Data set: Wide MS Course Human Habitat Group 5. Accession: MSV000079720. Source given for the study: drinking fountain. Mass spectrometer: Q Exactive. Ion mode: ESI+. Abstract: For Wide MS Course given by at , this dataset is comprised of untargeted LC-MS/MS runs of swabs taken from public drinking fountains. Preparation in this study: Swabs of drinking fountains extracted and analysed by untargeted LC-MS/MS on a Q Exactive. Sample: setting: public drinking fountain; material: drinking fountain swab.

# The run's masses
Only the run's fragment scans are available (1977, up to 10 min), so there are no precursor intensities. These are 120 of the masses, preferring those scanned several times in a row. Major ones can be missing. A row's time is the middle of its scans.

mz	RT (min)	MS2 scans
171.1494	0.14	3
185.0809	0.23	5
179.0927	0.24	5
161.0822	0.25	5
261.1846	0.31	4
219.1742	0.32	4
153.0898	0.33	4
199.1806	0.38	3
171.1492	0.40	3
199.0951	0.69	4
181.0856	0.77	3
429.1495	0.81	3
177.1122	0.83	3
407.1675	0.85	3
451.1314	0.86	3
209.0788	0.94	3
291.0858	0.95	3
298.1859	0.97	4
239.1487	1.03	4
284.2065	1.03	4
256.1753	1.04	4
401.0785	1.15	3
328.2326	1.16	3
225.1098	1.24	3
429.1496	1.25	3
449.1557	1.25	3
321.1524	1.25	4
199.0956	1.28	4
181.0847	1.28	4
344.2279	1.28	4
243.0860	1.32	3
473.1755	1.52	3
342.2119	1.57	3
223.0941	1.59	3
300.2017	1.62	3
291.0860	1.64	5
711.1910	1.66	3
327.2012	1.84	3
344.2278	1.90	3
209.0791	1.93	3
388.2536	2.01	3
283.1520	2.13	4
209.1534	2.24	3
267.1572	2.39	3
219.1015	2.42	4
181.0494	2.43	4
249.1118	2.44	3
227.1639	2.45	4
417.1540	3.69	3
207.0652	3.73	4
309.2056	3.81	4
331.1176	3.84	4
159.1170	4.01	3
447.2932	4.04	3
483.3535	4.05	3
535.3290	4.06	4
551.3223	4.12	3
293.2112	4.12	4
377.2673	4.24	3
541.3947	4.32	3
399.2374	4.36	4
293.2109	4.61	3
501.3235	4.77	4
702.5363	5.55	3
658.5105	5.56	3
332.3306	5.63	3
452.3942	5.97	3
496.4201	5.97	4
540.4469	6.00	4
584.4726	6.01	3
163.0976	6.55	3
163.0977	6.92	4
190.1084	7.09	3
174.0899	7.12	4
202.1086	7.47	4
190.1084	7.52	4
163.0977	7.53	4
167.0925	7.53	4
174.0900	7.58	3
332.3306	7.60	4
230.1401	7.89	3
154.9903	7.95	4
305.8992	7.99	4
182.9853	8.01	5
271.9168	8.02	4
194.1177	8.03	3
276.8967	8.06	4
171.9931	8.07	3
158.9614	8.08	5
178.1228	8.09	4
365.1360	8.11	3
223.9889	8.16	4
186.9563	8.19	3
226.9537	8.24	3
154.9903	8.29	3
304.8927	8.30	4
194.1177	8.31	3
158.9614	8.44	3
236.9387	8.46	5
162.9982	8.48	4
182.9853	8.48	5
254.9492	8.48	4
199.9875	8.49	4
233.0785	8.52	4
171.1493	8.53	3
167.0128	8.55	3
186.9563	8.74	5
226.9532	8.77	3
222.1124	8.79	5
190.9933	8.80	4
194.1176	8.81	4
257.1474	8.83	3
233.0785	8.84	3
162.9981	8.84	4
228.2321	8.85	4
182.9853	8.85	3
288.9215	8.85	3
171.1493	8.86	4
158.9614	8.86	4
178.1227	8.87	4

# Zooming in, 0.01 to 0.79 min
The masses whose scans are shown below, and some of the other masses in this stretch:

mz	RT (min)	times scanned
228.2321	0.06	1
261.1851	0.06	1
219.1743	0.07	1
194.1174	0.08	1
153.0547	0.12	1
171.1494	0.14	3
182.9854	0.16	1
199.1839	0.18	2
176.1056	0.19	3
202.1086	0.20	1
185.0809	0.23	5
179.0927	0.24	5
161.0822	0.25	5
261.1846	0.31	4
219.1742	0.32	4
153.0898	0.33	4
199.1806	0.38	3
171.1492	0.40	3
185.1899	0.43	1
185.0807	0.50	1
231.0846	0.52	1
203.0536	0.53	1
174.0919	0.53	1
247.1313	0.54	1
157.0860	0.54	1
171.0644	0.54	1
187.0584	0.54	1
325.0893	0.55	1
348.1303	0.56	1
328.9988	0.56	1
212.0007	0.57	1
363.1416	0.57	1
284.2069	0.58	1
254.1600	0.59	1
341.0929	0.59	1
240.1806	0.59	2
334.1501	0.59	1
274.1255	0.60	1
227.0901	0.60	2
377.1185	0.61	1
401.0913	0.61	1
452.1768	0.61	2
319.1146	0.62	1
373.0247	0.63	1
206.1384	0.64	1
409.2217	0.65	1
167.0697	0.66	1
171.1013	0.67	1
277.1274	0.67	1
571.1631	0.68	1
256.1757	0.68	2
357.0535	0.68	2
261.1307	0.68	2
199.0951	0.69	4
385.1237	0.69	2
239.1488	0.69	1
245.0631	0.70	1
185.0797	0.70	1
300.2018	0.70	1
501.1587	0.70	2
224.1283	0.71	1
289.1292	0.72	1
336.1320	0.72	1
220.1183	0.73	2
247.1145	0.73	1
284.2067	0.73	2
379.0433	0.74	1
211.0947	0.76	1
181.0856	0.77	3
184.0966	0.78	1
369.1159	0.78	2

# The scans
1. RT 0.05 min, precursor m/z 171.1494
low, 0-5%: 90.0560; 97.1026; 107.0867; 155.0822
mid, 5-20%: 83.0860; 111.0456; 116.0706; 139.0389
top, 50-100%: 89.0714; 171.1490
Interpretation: C9H19N2O+; most likely C9H18N2O as [M+H]+. No structure assigned. Confidence 0.90.
Chance of each structure for C9H18N2O [M+H]+:
3-Cyclohexyl-1,1-dimethylurea, CN(C)C(=O)NC1CCCCC1: 25%
1-Cyclohexyl-3-ethylurea, CCNC(=O)NC1CCCCC1: 5%
other: 70%
Assigned peaks:
83.0860 C6H11+ (loss of C3H8N2O)
89.0714 C3H9N2O+ (loss of C6H10)
171.1490 C9H19N2O+ precursor

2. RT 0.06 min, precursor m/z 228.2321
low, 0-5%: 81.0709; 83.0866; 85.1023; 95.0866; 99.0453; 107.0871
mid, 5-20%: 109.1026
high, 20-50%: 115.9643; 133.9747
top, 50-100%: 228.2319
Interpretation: Ion formula C14H30NO+; adduct and structure open. This scan alone may not settle the call.

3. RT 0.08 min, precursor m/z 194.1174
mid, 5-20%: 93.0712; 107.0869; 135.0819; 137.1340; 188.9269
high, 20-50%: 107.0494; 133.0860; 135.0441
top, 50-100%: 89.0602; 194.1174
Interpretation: Ion formula C11H16NO2+; adduct and structure open. This scan alone may not settle the call.

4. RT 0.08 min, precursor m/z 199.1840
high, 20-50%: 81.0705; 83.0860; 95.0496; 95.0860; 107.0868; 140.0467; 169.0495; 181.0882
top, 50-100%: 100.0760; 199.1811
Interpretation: No annotation.

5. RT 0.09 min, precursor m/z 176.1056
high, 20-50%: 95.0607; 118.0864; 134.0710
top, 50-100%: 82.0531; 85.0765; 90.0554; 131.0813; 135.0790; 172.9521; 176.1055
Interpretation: By mass alone: 134.0710 C7H8N3+.

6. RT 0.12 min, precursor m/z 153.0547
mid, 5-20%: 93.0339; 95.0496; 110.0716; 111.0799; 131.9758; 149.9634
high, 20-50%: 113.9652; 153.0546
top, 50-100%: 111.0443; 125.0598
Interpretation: [M+H]+ of C8H8O3; a weak lead is Vanillin, COc1cc(C=O)ccc1O or something close to it. Confidence 0.54.
Chance of each structure for C8H8O3 [M+H]+:
Vanillin, COc1cc(C=O)ccc1O: 15%
Ortho-Vanillin, COc1cccc(C=O)c1O: 4%
other: 81%
Assigned peaks:
93.0339 C6H5O+ (loss of C2H4O2)
95.0496 C6H7O+ (loss of C2H2O2)
111.0443 C6H7O2+ (loss of C2H2O)
125.0598 C7H9O2+ (loss of CO)
153.0546 C8H9O3+ precursor

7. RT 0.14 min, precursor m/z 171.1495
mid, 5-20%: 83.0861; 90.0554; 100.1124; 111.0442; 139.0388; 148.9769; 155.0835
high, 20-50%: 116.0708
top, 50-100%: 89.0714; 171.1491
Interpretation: C9H19N2O+; most likely C9H18N2O as [M+H]+. No structure assigned. Confidence 0.86.
Chance of each structure for C9H18N2O [M+H]+:
3-Cyclohexyl-1,1-dimethylurea, CN(C)C(=O)NC1CCCCC1: 24%
1-Cyclohexyl-3-ethylurea, CCNC(=O)NC1CCCCC1: 5%
other: 71%
Assigned peaks:
83.0861 C6H11+ (loss of C3H8N2O)
89.0714 C3H9N2O+ (loss of C6H10)
100.1124 C6H14N+ (loss of C3H5NO)
171.1491 C9H19N2O+ precursor

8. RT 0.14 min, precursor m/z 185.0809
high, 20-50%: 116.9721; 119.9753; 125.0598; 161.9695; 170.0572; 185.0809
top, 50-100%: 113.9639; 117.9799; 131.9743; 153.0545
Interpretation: C9H13O4+; most likely C9H12O4 as [M+H]+. No structure assigned. Much of the strong signal is not assigned to this ion.

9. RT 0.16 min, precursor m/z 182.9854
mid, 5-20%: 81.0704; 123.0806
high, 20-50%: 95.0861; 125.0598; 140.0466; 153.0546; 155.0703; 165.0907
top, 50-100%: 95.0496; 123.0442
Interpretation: Reads as iron adduct ion (FeC5H7N2O2+). This scan alone may not settle the call. Confidence 0.76.

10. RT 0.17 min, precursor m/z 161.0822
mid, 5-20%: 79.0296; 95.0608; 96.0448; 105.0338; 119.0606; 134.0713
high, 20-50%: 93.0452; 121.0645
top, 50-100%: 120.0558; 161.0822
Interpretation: Ion formula C8H9N4+; adduct and structure open. Confidence 0.97.
Assigned peaks:
79.0296 C4H3N2+ (loss of C4H6N2)
93.0452 C5H5N2+ (loss of C3H4N2)
95.0608 C5H7N2+ (loss of C3H2N2)
119.0606 C7H7N2+ (loss of CH2N2)
120.0558 C6H6N3+ (loss of C2H3N)
121.0645 C6H7N3+•
134.0713 C7H8N3+ (loss of HCN)
161.0822 C8H9N4+ precursor

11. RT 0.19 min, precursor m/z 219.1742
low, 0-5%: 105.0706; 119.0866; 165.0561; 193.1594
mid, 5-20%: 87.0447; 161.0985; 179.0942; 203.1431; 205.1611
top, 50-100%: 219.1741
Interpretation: Ion formula probably C15H23O+.

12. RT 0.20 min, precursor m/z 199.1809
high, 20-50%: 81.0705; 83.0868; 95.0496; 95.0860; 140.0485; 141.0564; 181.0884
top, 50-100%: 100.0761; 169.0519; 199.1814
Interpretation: Ion formula probably C11H23N2O+. The call may need more than this one scan.

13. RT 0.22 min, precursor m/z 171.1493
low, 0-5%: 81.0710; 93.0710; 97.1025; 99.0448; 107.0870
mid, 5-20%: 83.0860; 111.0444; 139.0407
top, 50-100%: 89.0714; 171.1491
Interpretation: C9H19N2O+; most likely C9H18N2O as [M+H]+. No structure assigned. Confidence 0.91.
Chance of each structure for C9H18N2O [M+H]+:
3-Cyclohexyl-1,1-dimethylurea, CN(C)C(=O)NC1CCCCC1: 25%
1-Cyclohexyl-3-ethylurea, CCNC(=O)NC1CCCCC1: 5%
other: 70%
Assigned peaks:
83.0860 C6H11+ (loss of C3H8N2O)
89.0714 C3H9N2O+ (loss of C6H10)
171.1491 C9H19N2O+ precursor

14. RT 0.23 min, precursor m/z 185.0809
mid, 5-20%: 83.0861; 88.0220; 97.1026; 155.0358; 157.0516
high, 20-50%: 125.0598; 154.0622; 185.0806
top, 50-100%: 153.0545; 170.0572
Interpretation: C9H13O4+; most likely C9H12O4 as [M+H]+. No structure assigned. Confidence 0.99. Class: Phenols.
Assigned peaks:
83.0861 C6H11+
125.0598 C7H9O2+ (loss of C2H4O2)
153.0545 C8H9O3+ (loss of CH4O)
154.0622 C8H10O3+•
170.0572 C8H10O4+•
185.0806 C9H13O4+ precursor

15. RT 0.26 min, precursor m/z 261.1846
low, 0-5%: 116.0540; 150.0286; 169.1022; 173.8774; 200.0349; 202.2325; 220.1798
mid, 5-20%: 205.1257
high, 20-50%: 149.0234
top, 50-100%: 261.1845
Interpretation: Ion formula probably C17H25O2+. This scan alone may not settle the call.

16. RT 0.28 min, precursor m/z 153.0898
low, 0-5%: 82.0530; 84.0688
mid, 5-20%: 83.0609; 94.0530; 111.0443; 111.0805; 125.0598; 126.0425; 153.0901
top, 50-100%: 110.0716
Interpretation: C9H13O2+; most likely C9H12O2 as [M+H]+. No structure assigned.

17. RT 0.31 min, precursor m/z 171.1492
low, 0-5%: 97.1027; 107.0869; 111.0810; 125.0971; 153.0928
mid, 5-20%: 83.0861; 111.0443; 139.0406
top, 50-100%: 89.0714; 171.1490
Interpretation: C9H19N2O+; most likely C9H18N2O as [M+H]+. No structure assigned. Confidence 0.91.
Chance of each structure for C9H18N2O [M+H]+:
3-Cyclohexyl-1,1-dimethylurea, CN(C)C(=O)NC1CCCCC1: 25%
1-Cyclohexyl-3-ethylurea, CCNC(=O)NC1CCCCC1: 5%
other: 70%
Assigned peaks:
83.0861 C6H11+ (loss of C3H8N2O)
89.0714 C3H9N2O+ (loss of C6H10)
171.1490 C9H19N2O+ precursor

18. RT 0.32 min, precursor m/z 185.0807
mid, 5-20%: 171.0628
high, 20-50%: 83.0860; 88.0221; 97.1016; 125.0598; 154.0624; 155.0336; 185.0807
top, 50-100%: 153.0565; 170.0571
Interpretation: C9H13O4+; most likely C9H12O4 as [M+H]+. No structure assigned. Confidence 0.98. Class: Phenols.
Assigned peaks:
83.0860 C6H11+
97.1016 C7H13+ (loss of C2O4)
125.0598 C7H9O2+ (loss of C2H4O2)
155.0336 C7H7O4+ (loss of C2H6)
170.0571 C8H10O4+•
185.0807 C9H13O4+ precursor

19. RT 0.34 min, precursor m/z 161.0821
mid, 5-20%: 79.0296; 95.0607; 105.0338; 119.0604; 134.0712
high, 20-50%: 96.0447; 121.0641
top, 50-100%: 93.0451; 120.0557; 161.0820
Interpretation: Ion formula C8H9N4+; adduct and structure open. Confidence 0.97.
Assigned peaks:
79.0296 C4H3N2+ (loss of C4H6N2)
93.0451 C5H5N2+ (loss of C3H4N2)
95.0607 C5H7N2+ (loss of C3H2N2)
119.0604 C7H7N2+ (loss of CH2N2)
120.0557 C6H6N3+ (loss of C2H3N)
121.0641 C6H7N3+•
134.0712 C7H8N3+ (loss of HCN)
161.0820 C8H9N4+ precursor

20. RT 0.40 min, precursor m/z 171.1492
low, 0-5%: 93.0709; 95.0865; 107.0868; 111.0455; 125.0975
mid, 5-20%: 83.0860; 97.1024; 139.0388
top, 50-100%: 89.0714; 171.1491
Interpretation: C9H19N2O+; most likely C9H18N2O as [M+H]+. No structure assigned. Confidence 0.91.
Chance of each structure for C9H18N2O [M+H]+:
3-Cyclohexyl-1,1-dimethylurea, CN(C)C(=O)NC1CCCCC1: 25%
1-Cyclohexyl-3-ethylurea, CCNC(=O)NC1CCCCC1: 5%
other: 70%
Assigned peaks:
83.0860 C6H11+ (loss of C3H8N2O)
89.0714 C3H9N2O+ (loss of C6H10)
95.0865 C7H11+ (loss of C2H8N2O)
171.1491 C9H19N2O+ precursor

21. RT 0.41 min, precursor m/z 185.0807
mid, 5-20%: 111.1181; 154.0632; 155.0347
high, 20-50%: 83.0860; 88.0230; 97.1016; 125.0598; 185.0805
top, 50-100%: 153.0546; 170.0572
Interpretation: C9H13O4+; most likely C9H12O4 as [M+H]+. No structure assigned. Confidence 0.97.
Assigned peaks:
83.0860 C6H11+
97.1016 C7H13+ (loss of C2O4)
125.0598 C7H9O2+ (loss of C2H4O2)
153.0546 C8H9O3+ (loss of CH4O)
154.0632 C8H10O3+•
155.0347 C7H7O4+ (loss of C2H6)
170.0572 C8H10O4+•
185.0805 C9H13O4+ precursor

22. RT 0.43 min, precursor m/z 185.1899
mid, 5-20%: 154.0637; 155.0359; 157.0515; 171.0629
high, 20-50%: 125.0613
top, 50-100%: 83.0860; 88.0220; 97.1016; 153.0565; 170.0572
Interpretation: C12H25O+; most likely C12H24O as [M+H]+. No structure assigned. Much of the strong signal is not assigned to this ion.

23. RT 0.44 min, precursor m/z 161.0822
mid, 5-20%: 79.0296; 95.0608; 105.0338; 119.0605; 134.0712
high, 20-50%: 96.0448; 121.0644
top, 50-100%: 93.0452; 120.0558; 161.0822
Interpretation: Ion formula C8H9N4+; adduct and structure open. Confidence 0.97.
Assigned peaks:
79.0296 C4H3N2+ (loss of C4H6N2)
93.0452 C5H5N2+ (loss of C3H4N2)
95.0608 C5H7N2+ (loss of C3H2N2)
119.0605 C7H7N2+ (loss of CH2N2)
120.0558 C6H6N3+ (loss of C2H3N)
121.0644 C6H7N3+•
134.0712 C7H8N3+ (loss of HCN)
161.0822 C8H9N4+ precursor

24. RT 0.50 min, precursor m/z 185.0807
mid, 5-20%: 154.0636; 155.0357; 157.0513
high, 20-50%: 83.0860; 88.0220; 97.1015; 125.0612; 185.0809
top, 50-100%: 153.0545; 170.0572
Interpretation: C9H13O4+; most likely C9H12O4 as [M+H]+. No structure assigned. Confidence 0.97.
Assigned peaks:
83.0860 C6H11+
97.1015 C7H13+ (loss of C2O4)
153.0545 C8H9O3+ (loss of CH4O)
170.0572 C8H10O4+•
185.0809 C9H13O4+ precursor

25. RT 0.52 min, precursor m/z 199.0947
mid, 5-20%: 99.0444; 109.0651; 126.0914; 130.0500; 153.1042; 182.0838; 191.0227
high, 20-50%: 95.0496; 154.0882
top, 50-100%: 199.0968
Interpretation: By mass alone: 130.0500 C5H8NO3+, 126.0914 C7H12NO+.

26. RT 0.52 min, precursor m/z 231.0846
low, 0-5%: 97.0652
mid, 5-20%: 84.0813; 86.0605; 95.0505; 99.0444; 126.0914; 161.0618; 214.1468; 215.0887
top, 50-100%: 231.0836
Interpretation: By mass alone: 126.0914 C7H12NO+, 86.0605 C4H8NO+, 84.0813 C5H10N+.

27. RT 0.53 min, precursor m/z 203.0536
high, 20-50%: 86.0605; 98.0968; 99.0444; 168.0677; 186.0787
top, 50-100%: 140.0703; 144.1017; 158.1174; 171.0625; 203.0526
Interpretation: By mass alone: 99.0444 C5H7O2+.

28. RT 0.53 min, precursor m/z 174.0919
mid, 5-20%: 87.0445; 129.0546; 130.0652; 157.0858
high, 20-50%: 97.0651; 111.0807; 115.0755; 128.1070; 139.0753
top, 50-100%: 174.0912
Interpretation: By mass alone: 130.0652 C9H8N+.

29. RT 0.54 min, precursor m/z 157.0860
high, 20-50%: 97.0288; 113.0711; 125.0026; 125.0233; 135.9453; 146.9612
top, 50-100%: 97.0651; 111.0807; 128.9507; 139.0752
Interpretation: C8H13O3+; most likely C8H12O3 as [M+H]+. No structure assigned. Confidence 0.91.
Assigned peaks:
97.0288 C5H5O2+ (loss of C3H8O)
97.0651 C6H9O+ (loss of C2H4O2)
111.0807 C7H11O+ (loss of CH2O2)
139.0752 C8H11O2+ (loss of H2O)

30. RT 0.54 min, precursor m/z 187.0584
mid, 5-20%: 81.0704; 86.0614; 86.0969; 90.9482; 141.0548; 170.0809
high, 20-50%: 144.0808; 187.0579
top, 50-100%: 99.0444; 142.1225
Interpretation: By mass alone: 141.0548 C7H9O3+.

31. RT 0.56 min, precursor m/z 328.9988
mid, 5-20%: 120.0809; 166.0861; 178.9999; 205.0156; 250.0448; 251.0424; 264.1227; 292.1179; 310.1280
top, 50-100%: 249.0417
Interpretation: Precursor loses SO3 to 249.0417. By mass alone: 120.0809 C8H10N+. Candidate ion formulas, none certain: C12H10ClN2O5S+ 0.20.

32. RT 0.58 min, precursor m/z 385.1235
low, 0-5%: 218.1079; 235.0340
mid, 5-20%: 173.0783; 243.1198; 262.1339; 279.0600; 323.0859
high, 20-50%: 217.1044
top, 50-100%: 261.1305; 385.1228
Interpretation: Tentatively hexaethylene glycol monophosphate, O=P(O)(O)OCCOCCOCCOCCOCCOCCO (C12H27O10P, [M+Na]+). Confidence 0.64. Class: Organic phosphoric acids and derivatives.
Chance of each structure for C12H27O10P [M+Na]+:
hexaethylene glycol monophosphate, O=P(O)(O)OCCOCCOCCOCCOCCOCCO: 64%
other: 36%
Assigned peaks:
173.0783 C6H14NaO4+
217.1044 C8H18NaO5+
235.0340 C6H13NaO6P+
243.1198 C10H20NaO5+
261.1305 C10H22NaO6+
279.0600 C8H17NaO7P+
323.0859 C10H21NaO8P+ (loss of C2H6O2)
385.1228 C12H27NaO10P+ precursor

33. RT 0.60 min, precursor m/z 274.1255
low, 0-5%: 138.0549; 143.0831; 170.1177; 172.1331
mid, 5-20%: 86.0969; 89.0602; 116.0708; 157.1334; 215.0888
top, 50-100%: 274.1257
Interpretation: By mass alone: 116.0708 C5H10NO2+, 89.0602 C4H9O2+, 86.0969 C5H12N+.

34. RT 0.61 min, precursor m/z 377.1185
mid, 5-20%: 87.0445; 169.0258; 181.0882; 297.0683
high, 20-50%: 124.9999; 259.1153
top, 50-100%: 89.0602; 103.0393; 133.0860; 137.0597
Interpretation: By mass alone: 103.0393 C4H7O3+, 89.0602 C4H9O2+, 87.0445 C4H7O2+.

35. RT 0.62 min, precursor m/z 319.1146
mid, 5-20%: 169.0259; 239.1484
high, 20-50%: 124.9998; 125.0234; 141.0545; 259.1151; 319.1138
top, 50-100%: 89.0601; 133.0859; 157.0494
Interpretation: C10H24O9P+; most likely C10H23O9P as [M+H]+. No structure assigned. Confidence 0.78.
Chance of each structure for C10H23O9P [M+H]+:
O=P(O)(O)OCCOCCOCCOCCOCCO (in silico): 21%
other: 79%
Assigned peaks:
89.0601 C4H9O2+
124.9998 C2H6O4P+
125.0234 C6H5O3+
141.0545 C7H9O3+
157.0494 C7H9O4+
169.0259 C4H10O5P+
239.1484 C10H23O6+ (loss of HPO3)
319.1138 C10H24O9P+ precursor

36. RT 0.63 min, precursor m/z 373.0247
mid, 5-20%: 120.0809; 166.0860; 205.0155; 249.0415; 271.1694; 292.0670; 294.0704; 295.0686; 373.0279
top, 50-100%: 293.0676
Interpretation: Precursor loses SO3 to 293.0676. By mass alone: 120.0809 C8H10N+.

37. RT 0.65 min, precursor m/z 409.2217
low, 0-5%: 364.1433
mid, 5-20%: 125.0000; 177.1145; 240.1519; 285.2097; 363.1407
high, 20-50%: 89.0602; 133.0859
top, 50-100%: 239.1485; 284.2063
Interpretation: By mass alone: 89.0602 C4H9O2+.

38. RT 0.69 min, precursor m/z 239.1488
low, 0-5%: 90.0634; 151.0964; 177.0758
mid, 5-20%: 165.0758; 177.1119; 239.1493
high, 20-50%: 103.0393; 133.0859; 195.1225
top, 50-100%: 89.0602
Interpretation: Ion formula C10H23O6+; adduct and structure open. Possibly formed in the source. Confidence 0.99.
Assigned peaks:
89.0602 C4H9O2+
103.0393 C4H7O3+
151.0964 C6H15O4+ (loss of C4H8O2)
165.0758 C6H13O5+ (loss of C4H10O)
177.0758 C7H13O5+
195.1225 C8H19O5+ (loss of C2H4O)
239.1493 C10H23O6+ precursor

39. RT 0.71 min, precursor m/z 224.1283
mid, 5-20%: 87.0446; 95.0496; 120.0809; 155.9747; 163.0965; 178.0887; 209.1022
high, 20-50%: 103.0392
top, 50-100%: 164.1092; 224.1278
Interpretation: Ion formula probably C12H18NO3+.

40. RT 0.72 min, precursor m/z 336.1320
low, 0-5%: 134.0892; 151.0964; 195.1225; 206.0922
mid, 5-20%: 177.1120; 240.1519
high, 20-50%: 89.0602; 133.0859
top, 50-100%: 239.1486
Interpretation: Tentatively O=S(=O)(O)OCCOCCOCCOCCOCCO (C10H22O9S, [M+NH4]+). Confidence 0.69.
Chance of each structure for C10H22O9S [M+NH4]+:
O=S(=O)(O)OCCOCCOCCOCCOCCO: 69%
other: 31%
Assigned peaks:
89.0602 C4H9O2+
239.1486 C10H23O6+ (loss of H3NO3S)

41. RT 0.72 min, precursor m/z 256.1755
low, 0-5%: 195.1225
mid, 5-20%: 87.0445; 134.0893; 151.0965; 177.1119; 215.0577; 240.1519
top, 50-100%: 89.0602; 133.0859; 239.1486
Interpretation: [M+NH4]+ of C10H22O6, probably pentaethylene glycol, OCCOCCOCCOCCOCCO. Confidence 0.89. Class: Organooxygen compounds.
Chance of each structure for C10H22O6 [M+NH4]+:
pentaethylene glycol, OCCOCCOCCOCCOCCO: 89%
other: 11%
Assigned peaks:
87.0445 C4H7O2+
89.0602 C4H9O2+ (*CCOCCO)
151.0965 C6H15O4+ (*OCCOCCOCCO)
195.1225 C8H19O5+ (*OCCOCCOCCOCCO)
239.1486 C10H23O6+ (loss of NH3)

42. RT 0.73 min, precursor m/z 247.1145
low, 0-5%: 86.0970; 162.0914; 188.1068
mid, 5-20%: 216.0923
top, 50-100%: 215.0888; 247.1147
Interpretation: Ion formula probably C9H20NaO6+. This scan alone may not settle the call. Confidence 0.77.
Assigned peaks:
215.0888 C8H16NaO5+ (loss of CH4O)
247.1147 C9H20NaO6+ precursor

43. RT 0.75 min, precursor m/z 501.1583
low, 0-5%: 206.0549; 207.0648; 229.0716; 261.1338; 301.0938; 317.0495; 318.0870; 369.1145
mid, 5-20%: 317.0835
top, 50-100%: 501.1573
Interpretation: [M+Na]+ of C20H30O13; a weak lead is COc1cc(OC)c(OC2OC(COC3OCC(O)(CO)C3O)C(O)C(O)C2O)c(OC)c1 or something close to it. Confidence 0.50.
Assigned peaks:
206.0549 C9H11NaO4+•
207.0648 C11H11O4+
229.0716 C10H13O6+
261.1338 C12H21O6+
317.0495 C12H13O10+
317.0835 C11H18NaO9+
369.1145 C15H22NaO9+
501.1573 C20H30NaO13+ precursor

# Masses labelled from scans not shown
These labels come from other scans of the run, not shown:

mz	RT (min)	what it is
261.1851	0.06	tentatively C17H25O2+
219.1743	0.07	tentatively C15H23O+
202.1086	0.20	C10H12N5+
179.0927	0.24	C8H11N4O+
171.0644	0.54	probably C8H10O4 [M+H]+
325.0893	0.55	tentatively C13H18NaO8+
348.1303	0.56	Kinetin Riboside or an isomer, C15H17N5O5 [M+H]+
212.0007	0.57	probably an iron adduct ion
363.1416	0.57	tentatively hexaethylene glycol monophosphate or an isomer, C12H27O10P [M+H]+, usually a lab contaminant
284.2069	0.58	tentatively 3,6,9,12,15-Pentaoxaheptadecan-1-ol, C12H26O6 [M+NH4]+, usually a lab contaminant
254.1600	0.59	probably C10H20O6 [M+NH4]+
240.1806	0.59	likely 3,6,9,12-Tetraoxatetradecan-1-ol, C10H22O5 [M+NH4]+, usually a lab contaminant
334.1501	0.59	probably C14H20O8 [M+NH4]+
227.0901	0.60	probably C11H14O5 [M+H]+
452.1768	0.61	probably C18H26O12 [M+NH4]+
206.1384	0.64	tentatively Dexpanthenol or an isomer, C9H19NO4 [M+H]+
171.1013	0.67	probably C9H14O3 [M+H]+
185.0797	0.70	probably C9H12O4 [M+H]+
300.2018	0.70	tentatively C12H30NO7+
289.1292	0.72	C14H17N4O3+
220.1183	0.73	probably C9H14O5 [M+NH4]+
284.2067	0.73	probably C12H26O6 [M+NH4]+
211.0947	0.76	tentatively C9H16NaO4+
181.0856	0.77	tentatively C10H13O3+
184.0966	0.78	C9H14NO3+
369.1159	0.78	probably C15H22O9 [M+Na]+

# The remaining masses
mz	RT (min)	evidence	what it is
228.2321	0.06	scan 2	probably C14H30NO+
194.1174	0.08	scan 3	probably C11H16NO2+
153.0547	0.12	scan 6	tentatively Vanillin or an isomer, C8H8O3 [M+H]+
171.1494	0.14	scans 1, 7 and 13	probably C9H18N2O [M+H]+
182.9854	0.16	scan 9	probably an iron adduct ion
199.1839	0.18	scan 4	not assigned
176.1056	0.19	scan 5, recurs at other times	not assigned (perhaps background, or a peak's tail)
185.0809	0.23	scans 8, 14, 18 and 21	probably C9H12O4 [M+H]+ (the spectrum may be mixed)
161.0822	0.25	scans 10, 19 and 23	C8H9N4+
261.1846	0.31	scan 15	tentatively C17H25O2+
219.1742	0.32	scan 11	tentatively C15H23O+
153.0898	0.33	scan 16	probably C9H12O2 [M+H]+
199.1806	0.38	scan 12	tentatively C11H23N2O+
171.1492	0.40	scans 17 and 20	probably C9H18N2O [M+H]+
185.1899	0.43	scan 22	probably C12H24O [M+H]+ (the spectrum may be mixed)
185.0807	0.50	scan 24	probably C9H12O4 [M+H]+
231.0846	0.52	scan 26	not assigned
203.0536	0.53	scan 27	not assigned
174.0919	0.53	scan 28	not assigned
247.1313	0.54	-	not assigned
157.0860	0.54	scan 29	probably C8H12O3 [M+H]+
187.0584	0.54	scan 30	not assigned
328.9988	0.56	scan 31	not assigned
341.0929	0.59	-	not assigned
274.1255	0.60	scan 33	not assigned
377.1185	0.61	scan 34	not assigned
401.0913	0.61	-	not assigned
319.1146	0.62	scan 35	probably C10H23O9P [M+H]+
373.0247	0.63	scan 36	not assigned
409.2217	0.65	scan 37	not assigned
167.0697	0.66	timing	probably [M+H-H2O]+ of the molecule that gives 185.0797 (C9H12O4)
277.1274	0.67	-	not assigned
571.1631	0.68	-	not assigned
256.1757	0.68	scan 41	likely pentaethylene glycol, C10H22O6 [M+NH4]+, usually a lab contaminant
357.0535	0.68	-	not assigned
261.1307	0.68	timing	probably [M+Na]+ of the molecule that gives 256.1757 (likely pentaethylene glycol), usually a lab contaminant
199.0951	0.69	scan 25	not assigned
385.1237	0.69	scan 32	tentatively hexaethylene glycol monophosphate, C12H27O10P [M+Na]+, usually a lab contaminant
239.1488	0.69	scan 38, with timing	probably [M+H]+ of the molecule that gives 256.1757 (likely pentaethylene glycol), usually a lab contaminant
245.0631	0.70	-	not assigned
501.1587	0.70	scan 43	tentatively COc1cc(OC)c(OC2OC(COC3OCC(O)(CO)C3O)C(O)C(O)C2O)c(OC)c1 or an isomer, C20H30O13 [M+Na]+
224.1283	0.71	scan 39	tentatively C12H18NO3+
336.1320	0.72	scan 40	tentatively O=S(=O)(O)OCCOCCOCCOCCOCCO, C10H22O9S [M+NH4]+, usually a lab contaminant
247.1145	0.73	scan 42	tentatively C9H20NaO6+
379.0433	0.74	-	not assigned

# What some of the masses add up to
- At 0.68 min, 3 masses probably come from one molecule, likely pentaethylene glycol (C10H22O6), usually a lab contaminant: 256.1757 [M+NH4]+, 239.1488 [M+H]+ and 261.1307 [M+Na]+.
- At 0.70 min, 2 masses probably come from one molecule, C9H12O4: 185.0797 [M+H]+ and 167.0697 [M+H-H2O]+.